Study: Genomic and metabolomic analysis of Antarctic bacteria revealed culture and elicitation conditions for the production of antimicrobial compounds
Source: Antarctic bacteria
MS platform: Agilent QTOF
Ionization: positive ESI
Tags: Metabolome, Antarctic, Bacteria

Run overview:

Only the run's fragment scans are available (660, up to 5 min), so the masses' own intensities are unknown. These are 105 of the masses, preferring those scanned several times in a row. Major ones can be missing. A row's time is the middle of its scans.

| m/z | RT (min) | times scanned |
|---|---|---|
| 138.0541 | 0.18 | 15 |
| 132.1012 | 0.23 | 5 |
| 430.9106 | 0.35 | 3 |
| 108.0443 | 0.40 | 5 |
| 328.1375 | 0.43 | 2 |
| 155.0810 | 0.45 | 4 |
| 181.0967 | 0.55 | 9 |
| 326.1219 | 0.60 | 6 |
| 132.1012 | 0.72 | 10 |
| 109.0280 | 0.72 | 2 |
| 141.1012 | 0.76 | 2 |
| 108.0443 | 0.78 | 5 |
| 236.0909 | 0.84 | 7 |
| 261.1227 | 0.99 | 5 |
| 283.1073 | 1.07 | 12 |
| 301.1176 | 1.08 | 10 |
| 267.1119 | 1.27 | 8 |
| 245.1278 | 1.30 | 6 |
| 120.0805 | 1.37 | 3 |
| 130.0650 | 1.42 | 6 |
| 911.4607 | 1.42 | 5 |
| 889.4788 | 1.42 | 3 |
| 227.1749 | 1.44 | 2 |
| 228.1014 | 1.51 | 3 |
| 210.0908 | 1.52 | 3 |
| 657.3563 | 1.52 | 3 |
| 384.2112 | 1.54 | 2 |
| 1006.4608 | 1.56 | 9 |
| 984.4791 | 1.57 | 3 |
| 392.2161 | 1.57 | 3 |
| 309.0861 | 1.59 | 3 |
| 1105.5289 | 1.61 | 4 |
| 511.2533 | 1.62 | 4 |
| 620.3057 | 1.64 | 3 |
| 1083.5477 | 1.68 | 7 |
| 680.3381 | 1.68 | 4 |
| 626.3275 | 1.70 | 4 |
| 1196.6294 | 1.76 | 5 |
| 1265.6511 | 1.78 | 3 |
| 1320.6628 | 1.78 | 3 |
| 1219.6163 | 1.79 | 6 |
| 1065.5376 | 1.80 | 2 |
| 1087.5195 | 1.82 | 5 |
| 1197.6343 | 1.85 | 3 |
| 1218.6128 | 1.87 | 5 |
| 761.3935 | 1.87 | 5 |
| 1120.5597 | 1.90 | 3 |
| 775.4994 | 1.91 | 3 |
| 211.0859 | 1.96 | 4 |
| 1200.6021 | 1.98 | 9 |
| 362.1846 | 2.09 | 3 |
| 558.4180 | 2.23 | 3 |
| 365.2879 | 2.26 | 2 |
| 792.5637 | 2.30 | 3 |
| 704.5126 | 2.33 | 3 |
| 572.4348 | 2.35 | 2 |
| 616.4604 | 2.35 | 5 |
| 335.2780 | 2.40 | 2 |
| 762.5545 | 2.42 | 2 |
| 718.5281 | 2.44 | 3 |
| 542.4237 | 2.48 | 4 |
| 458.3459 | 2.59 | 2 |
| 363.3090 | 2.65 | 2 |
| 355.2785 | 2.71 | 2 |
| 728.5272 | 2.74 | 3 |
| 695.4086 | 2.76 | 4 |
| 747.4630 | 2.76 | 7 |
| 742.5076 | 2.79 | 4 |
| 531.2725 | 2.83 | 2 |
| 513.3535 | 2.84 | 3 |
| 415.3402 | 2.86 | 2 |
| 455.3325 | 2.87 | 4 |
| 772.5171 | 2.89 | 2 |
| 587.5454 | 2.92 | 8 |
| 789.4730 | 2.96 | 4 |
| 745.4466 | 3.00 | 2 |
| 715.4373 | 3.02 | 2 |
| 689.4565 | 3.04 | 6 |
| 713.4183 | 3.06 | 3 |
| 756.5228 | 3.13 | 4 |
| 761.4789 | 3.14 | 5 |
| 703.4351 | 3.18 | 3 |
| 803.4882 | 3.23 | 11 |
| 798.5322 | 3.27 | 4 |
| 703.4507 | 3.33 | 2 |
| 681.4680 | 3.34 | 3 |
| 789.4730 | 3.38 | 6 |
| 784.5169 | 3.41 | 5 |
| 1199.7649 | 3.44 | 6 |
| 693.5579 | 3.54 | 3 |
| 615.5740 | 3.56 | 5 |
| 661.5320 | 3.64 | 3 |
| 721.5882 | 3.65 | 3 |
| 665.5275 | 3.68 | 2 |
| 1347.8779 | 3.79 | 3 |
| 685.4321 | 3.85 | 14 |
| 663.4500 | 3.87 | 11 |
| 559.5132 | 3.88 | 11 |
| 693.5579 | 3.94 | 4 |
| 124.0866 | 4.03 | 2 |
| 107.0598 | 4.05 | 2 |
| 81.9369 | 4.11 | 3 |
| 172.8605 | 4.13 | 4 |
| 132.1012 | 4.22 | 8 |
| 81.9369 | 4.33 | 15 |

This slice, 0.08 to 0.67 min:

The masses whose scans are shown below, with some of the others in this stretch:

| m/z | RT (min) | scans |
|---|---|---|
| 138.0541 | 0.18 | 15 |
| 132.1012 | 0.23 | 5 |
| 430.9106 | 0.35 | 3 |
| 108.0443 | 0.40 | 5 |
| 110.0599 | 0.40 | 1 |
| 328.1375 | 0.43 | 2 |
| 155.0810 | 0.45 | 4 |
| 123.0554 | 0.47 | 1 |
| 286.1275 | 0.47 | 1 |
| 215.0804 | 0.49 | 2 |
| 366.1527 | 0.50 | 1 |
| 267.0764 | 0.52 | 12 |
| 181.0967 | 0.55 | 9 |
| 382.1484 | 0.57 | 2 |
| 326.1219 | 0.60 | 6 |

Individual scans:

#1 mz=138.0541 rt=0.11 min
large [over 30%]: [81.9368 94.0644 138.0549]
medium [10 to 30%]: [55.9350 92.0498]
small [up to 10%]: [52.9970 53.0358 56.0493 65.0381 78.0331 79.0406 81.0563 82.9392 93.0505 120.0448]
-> Ion formula C7H8NO2+; adduct and structure open.
Annotated peaks: 56.0493 = C3H6N+ (C4H2O2 lost); 65.0381 = C5H5+ (C2H3NO2 lost); 78.0331 = C5H4N+ (C2H4O2 lost); 92.0498 = C6H6N+ (CH2O2 lost); 94.0644 = C6H8N+ (CO2 lost); 120.0448 = C7H6NO+ (H2O lost); 138.0549 = C7H8NO2+ precursor

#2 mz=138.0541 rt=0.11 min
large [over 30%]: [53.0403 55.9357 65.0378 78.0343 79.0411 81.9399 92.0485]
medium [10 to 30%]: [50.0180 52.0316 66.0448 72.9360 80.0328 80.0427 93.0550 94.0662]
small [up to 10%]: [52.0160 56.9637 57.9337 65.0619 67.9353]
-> Ion formula C7H8NO2+; adduct and structure open. Likely class: Pyridines and derivatives.
Annotated peaks: 65.0378 = C5H5+ (C2H3NO2 lost); 78.0343 = C5H4N+ (C2H4O2 lost); 92.0485 = C6H6N+ (CH2O2 lost); 94.0662 = C6H8N+ (CO2 lost)

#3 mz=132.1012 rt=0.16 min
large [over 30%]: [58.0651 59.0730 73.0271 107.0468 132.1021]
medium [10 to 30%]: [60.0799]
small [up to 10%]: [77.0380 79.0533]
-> Likely formula C6H13NO2 ([M+H]+, ion C6H14NO2+).
Chance of each structure for C6H13NO2 [M+H]+: Beta-alanine betaine, C[N+](C)(C)CCC(=O)[O-], p=0.56; other, p=0.44
Annotated peaks: 58.0651 = C3H8N+ (C3H6O2 lost); 60.0799 = C3H10N+ (C3H4O2 lost); 73.0271 = C3H5O2+ (C3H9N lost); 79.0533 = C6H7+ (2 H2O + NH3 lost); 132.1021 = C6H14NO2+ precursor

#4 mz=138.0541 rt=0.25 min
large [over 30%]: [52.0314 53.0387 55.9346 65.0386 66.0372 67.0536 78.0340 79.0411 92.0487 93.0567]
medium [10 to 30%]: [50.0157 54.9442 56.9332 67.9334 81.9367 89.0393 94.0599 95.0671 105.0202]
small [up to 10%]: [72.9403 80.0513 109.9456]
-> Ion formula C7H8NO2+; adduct and structure open.
Annotated peaks: 53.0387 = C4H5+ (C3H3NO2 lost); 65.0386 = C5H5+ (C2H3NO2 lost); 67.0536 = C5H7+ (C2HNO2 lost); 78.0340 = C5H4N+ (C2H4O2 lost); 92.0487 = C6H6N+ (CH2O2 lost)

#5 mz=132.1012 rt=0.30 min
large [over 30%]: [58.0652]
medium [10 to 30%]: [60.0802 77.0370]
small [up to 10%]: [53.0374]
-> Ion formula C6H14NO2+; adduct and structure open. Likely class: Organonitrogen compounds.
Chance of each structure for C6H13NO2 [M+H]+: Beta-alanine betaine, C[N+](C)(C)CCC(=O)[O-], p=0.41; other, p=0.59
Annotated peaks: 53.0374 = C4H5+; 58.0652 = C3H8N+ (C3H6O2 lost); 60.0802 = C3H10N+ (C3H4O2 lost)

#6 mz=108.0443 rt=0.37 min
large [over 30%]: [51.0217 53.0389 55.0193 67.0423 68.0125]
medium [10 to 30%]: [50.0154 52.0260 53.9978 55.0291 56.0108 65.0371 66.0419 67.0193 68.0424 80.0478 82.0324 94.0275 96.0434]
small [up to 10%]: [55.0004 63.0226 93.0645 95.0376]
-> Ion formula C6H6NO+; adduct and structure open.
Annotated peaks: 51.0217 = C4H3+ (C2H3NO lost); 53.0389 = C4H5+ (C2HNO lost); 53.9978 = C2NO+ (C4H6 lost); 55.0193 = C3H3O+ (C3H3N lost); 63.0226 = C5H3+ (CH3NO lost); 65.0371 = C5H5+ (HNCO lost); 68.0125 = C3H2NO+ (C3H4 lost); 80.0478 = C5H6N+ (CO lost); 94.0275 = C5H4NO+ (CH2 lost)

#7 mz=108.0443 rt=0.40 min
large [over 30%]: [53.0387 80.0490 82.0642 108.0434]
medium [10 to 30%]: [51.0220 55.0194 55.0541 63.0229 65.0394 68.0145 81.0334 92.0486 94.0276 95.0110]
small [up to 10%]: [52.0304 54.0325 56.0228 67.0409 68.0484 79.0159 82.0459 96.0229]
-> Ion formula C6H6NO+; adduct and structure open.
Annotated peaks: 51.0220 = C4H3+ (C2H3NO lost); 53.0387 = C4H5+ (C2HNO lost); 54.0325 = C3H4N+ (C3H2O lost); 63.0229 = C5H3+ (CH3NO lost); 65.0394 = C5H5+ (HNCO lost); 80.0490 = C5H6N+ (CO lost); 81.0334 = C5H5O+ (HCN lost); 94.0276 = C5H4NO+ (CH2 lost); 108.0434 = C6H6NO+ precursor

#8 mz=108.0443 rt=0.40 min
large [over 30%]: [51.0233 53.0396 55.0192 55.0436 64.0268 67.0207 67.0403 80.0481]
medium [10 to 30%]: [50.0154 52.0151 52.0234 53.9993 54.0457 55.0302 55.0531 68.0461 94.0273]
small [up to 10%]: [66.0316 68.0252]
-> Ion formula C6H6NO+; adduct and structure open.
Annotated peaks: 51.0233 = C4H3+ (C2H3NO lost); 53.0396 = C4H5+ (C2HNO lost); 55.0192 = C3H3O+ (C3H3N lost); 80.0481 = C5H6N+ (CO lost); 94.0273 = C5H4NO+ (CH2 lost)

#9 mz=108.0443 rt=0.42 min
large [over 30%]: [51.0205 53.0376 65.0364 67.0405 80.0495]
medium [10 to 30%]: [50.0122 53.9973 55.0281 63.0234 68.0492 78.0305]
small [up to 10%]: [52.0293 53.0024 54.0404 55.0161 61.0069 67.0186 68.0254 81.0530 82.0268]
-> Ion formula C6H6NO+; adduct and structure open.
Annotated peaks: 53.0024 = C3HO+ (C3H5N lost); 53.0376 = C4H5+ (C2HNO lost); 53.9973 = C2NO+ (C4H6 lost); 55.0161 = C3H3O+ (C3H3N lost); 63.0234 = C5H3+ (CH3NO lost); 67.0186 = C4H3O+ (C2H3N lost); 80.0495 = C5H6N+ (CO lost)

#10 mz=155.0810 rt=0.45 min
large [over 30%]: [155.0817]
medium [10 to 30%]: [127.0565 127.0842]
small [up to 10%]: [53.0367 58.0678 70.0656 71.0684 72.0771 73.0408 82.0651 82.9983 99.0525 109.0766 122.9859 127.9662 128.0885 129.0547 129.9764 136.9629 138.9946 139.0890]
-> Best ion formula, uncertain: C7H11N2O2+.

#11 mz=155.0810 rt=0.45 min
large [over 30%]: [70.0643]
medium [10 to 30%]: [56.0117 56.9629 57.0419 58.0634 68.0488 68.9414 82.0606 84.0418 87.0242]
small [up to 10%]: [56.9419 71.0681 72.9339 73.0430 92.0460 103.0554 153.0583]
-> Likely formula C7H10N2O2 ([M+H]+, ion C7H11N2O2+).
Chance of each structure for C7H10N2O2 [M+H]+: Cyclo-prolylglycine, O=C1NCC(=O)N2CCCC12, p=0.43; other, p=0.57
Annotated peaks: 56.0117 = C2H2NO+ (C5H9NO lost); 58.0634 = C3H8N+ (C4H3NO2 lost); 68.0488 = C4H6N+ (C3H5NO2 lost); 70.0643 = C4H8N+ (C3H3NO2 lost)

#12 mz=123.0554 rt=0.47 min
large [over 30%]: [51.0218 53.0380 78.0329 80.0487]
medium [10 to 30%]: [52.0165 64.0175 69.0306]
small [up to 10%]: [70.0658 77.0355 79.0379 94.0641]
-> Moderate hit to Nicotinamide, c1ncccc1C(N)=O; C6H6N2O as [M+H]+. The formula is firmer than the structure.
Annotated peaks: 51.0218 = C4H3+ (C2H4N2O lost); 52.0165 = C3H2N+ (C3H5NO lost); 53.0380 = C4H5+ (C2H2N2O lost); 78.0329 = C5H4N+ (CH3NO lost); 80.0487 = C5H6N+ (HNCO lost)

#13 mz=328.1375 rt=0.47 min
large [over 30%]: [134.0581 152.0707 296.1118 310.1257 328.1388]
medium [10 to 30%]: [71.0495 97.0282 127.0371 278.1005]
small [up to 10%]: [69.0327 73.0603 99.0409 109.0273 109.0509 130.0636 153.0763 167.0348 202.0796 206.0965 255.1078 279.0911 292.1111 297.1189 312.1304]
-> Ion formula C15H22NO7+; adduct and structure open.
Annotated peaks: 69.0327 = C4H5O+; 71.0495 = C4H7O+; 97.0282 = C5H5O2+; 109.0273 = C6H5O2+; 127.0371 = C6H7O3+; 130.0636 = C9H8N+; 134.0581 = C8H8NO+; 152.0707 = C8H10NO2+; 167.0348 = C8H7O4+; 278.1005 = C14H16NO5+; 296.1118 = C14H18NO6+ (CH4O lost); 310.1257 = C15H20NO6+ (H2O lost); 328.1388 = C15H22NO7+ precursor

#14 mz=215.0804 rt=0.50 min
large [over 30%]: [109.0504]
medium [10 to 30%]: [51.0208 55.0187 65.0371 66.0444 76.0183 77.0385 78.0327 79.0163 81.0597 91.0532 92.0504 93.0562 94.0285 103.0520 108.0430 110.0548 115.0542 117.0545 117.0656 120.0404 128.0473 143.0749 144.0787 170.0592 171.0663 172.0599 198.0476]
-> Best ion formula, uncertain: C12H11N2O2+.
Chance of each structure for C12H10N2O2 [M+H]+: 2-[(2-hydroxyphenyl)diazenyl]phenol, Oc1ccccc1N=Nc1ccccc1O, p=0.20; other, p=0.80
Annotated peaks: 55.0187 = C3H3O+; 65.0371 = C5H5+; 77.0385 = C6H5+; 78.0327 = C5H4N+; 79.0163 = C5H3O+; 91.0532 = C7H7+; 92.0504 = C6H6N+; 94.0285 = C5H4NO+; 108.0430 = C6H6NO+; 115.0542 = C9H7+; 144.0787 = C10H10N+ (C2HNO2 lost); 170.0592 = C11H8NO+ (CH3NO lost)

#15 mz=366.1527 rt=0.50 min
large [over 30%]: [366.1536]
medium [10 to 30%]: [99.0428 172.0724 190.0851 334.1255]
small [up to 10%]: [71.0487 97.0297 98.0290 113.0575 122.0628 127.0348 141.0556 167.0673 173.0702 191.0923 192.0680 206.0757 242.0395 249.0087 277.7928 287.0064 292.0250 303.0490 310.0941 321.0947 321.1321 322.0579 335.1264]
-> Neutral losses: CH4O to 334.1255, CH3NO to 321.1321. No formula scored well. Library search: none.

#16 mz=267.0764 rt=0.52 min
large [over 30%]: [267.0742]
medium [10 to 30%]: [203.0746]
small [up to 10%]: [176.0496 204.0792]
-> Best ion formula, uncertain: C10H16N2NaO3S+. This scan alone may not settle the call.
Chance of each structure for C10H16N2O3S [M+Na]+: Cyclo(L-Pro-OMet), C[S+]([O-])CCC1NC(=O)C2CCCN2C1=O, p=0.26; other, p=0.74
Annotated peaks: 176.0496 = C8H11NNaS+ (C2H5NO3 lost); 203.0746 = C9H15O3S+ (CHN2Na lost); 267.0742 = C10H16N2NaO3S+ precursor

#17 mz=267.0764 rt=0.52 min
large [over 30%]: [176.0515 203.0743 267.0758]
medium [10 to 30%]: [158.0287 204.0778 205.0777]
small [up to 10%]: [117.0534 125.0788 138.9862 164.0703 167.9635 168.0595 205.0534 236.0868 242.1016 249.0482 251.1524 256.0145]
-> Best ion formula, uncertain: C10H16N2NaO3S+. This scan alone may not settle the call.
Chance of each structure for C10H16N2O3S [M+Na]+: Cyclo(L-Pro-OMet), C[S+]([O-])CCC1NC(=O)C2CCCN2C1=O, p=0.26; other, p=0.74
Annotated peaks: 117.0534 = C5H9O3+; 164.0703 = C9H10NO2+; 203.0743 = C9H15O3S+ (CHN2Na lost); 267.0758 = C10H16N2NaO3S+ precursor

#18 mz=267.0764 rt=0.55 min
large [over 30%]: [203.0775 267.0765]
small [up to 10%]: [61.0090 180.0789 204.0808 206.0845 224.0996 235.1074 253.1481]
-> Best ion formula, uncertain: C10H16N2NaO3S+. This scan alone may not settle the call.
Chance of each structure for C10H16N2O3S [M+Na]+: Cyclo(L-Pro-OMet), C[S+]([O-])CCC1NC(=O)C2CCCN2C1=O, p=0.26; other, p=0.74
Annotated peaks: 61.0090 = C2H5S+; 203.0775 = C9H12N2NaO2+ (CH4OS lost); 267.0765 = C10H16N2NaO3S+ precursor

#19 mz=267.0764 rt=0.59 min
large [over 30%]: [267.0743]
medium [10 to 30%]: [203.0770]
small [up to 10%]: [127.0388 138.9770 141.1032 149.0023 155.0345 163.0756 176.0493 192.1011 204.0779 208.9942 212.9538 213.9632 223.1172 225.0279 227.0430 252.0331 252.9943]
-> Best ion formula, uncertain: C10H16N2NaO3S+. This scan alone may not settle the call.
Chance of each structure for C10H16N2O3S [M+Na]+: Cyclo(L-Pro-OMet), C[S+]([O-])CCC1NC(=O)C2CCCN2C1=O, p=0.26; other, p=0.74
Annotated peaks: 127.0388 = C6H7O3+; 141.1032 = C7H13N2O+; 163.0756 = C10H11O2+; 176.0493 = C8H11NNaS+ (C2H5NO3 lost); 203.0770 = C9H12N2NaO2+ (CH4OS lost); 225.0279 = C7H10N2NaO3S+ (C3H6 lost); 267.0743 = C10H16N2NaO3S+ precursor

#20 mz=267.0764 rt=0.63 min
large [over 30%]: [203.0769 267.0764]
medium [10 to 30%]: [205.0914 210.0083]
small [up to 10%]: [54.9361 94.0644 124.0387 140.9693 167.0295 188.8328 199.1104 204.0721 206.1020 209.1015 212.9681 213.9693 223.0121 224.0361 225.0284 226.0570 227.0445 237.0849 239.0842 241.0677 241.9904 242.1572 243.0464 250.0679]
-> Best ion formula, uncertain: C10H16N2NaO3S+. This scan alone may not settle the call.
Chance of each structure for C10H16N2O3S [M+Na]+: Cyclo(L-Pro-OMet), C[S+]([O-])CCC1NC(=O)C2CCCN2C1=O, p=0.26; other, p=0.74
Annotated peaks: 94.0644 = C6H8N+; 124.0387 = C6H6NO2+; 203.0769 = C9H12N2NaO2+ (CH4OS lost); 223.0121 = C7H8N2NaO3S+ (C3H8 lost); 224.0361 = C8H11NNaO3S+ (C2H5N lost); 225.0284 = C7H10N2NaO3S+ (C3H6 lost); 227.0445 = C7H12N2NaO3S+ (C3H4 lost); 267.0764 = C10H16N2NaO3S+ precursor

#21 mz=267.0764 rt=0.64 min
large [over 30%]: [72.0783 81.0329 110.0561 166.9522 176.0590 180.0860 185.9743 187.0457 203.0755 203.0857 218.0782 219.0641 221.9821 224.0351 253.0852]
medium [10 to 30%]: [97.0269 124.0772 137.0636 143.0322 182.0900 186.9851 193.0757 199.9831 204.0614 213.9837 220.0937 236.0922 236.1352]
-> Best ion formula, uncertain: C10H16N2NaO3S+. This scan alone may not settle the call.
Chance of each structure for C10H16N2O3S [M+Na]+: Cyclo(L-Pro-OMet), C[S+]([O-])CCC1NC(=O)C2CCCN2C1=O, p=0.26; other, p=0.74
Annotated peaks: 81.0329 = C5H5O+; 110.0561 = C4H9NNaO+; 137.0636 = C5H13O2S+; 166.9522 = C3N2NaO3S+; 193.0757 = C8H14N2NaS+ (C2H2O3 lost); 203.0857 = C8H15N2O2S+ (C2HNaO lost); 204.0614 = C9H11NNaO3+ (CH5NS lost); 218.0782 = C10H13NNaO3+ (H3NS lost); 220.0937 = C10H15NNaO3+ (HNS lost); 224.0351 = C8H11NNaO3S+ (C2H5N lost)

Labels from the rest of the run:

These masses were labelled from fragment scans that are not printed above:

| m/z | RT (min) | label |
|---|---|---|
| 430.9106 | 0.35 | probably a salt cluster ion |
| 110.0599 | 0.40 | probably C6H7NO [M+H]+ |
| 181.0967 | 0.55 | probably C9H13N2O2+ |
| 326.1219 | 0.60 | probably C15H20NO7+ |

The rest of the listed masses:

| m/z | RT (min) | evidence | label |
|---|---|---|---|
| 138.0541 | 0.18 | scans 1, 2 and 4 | C7H8NO2+ |
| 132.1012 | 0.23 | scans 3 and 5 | probably C6H13NO2 [M+H]+ |
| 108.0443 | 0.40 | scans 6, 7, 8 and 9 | C6H6NO+ |
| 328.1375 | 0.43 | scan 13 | C15H22NO7+ |
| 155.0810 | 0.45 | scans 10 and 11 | probably C7H10N2O2 [M+H]+ |
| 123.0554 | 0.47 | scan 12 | tentatively Nicotinamide or an isomer, C6H6N2O [M+H]+ |
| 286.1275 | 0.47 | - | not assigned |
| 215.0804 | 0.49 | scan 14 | tentatively C12H11N2O2+ |
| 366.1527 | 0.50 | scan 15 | not assigned |
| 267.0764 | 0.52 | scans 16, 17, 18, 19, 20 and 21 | tentatively C10H16N2NaO3S+ |
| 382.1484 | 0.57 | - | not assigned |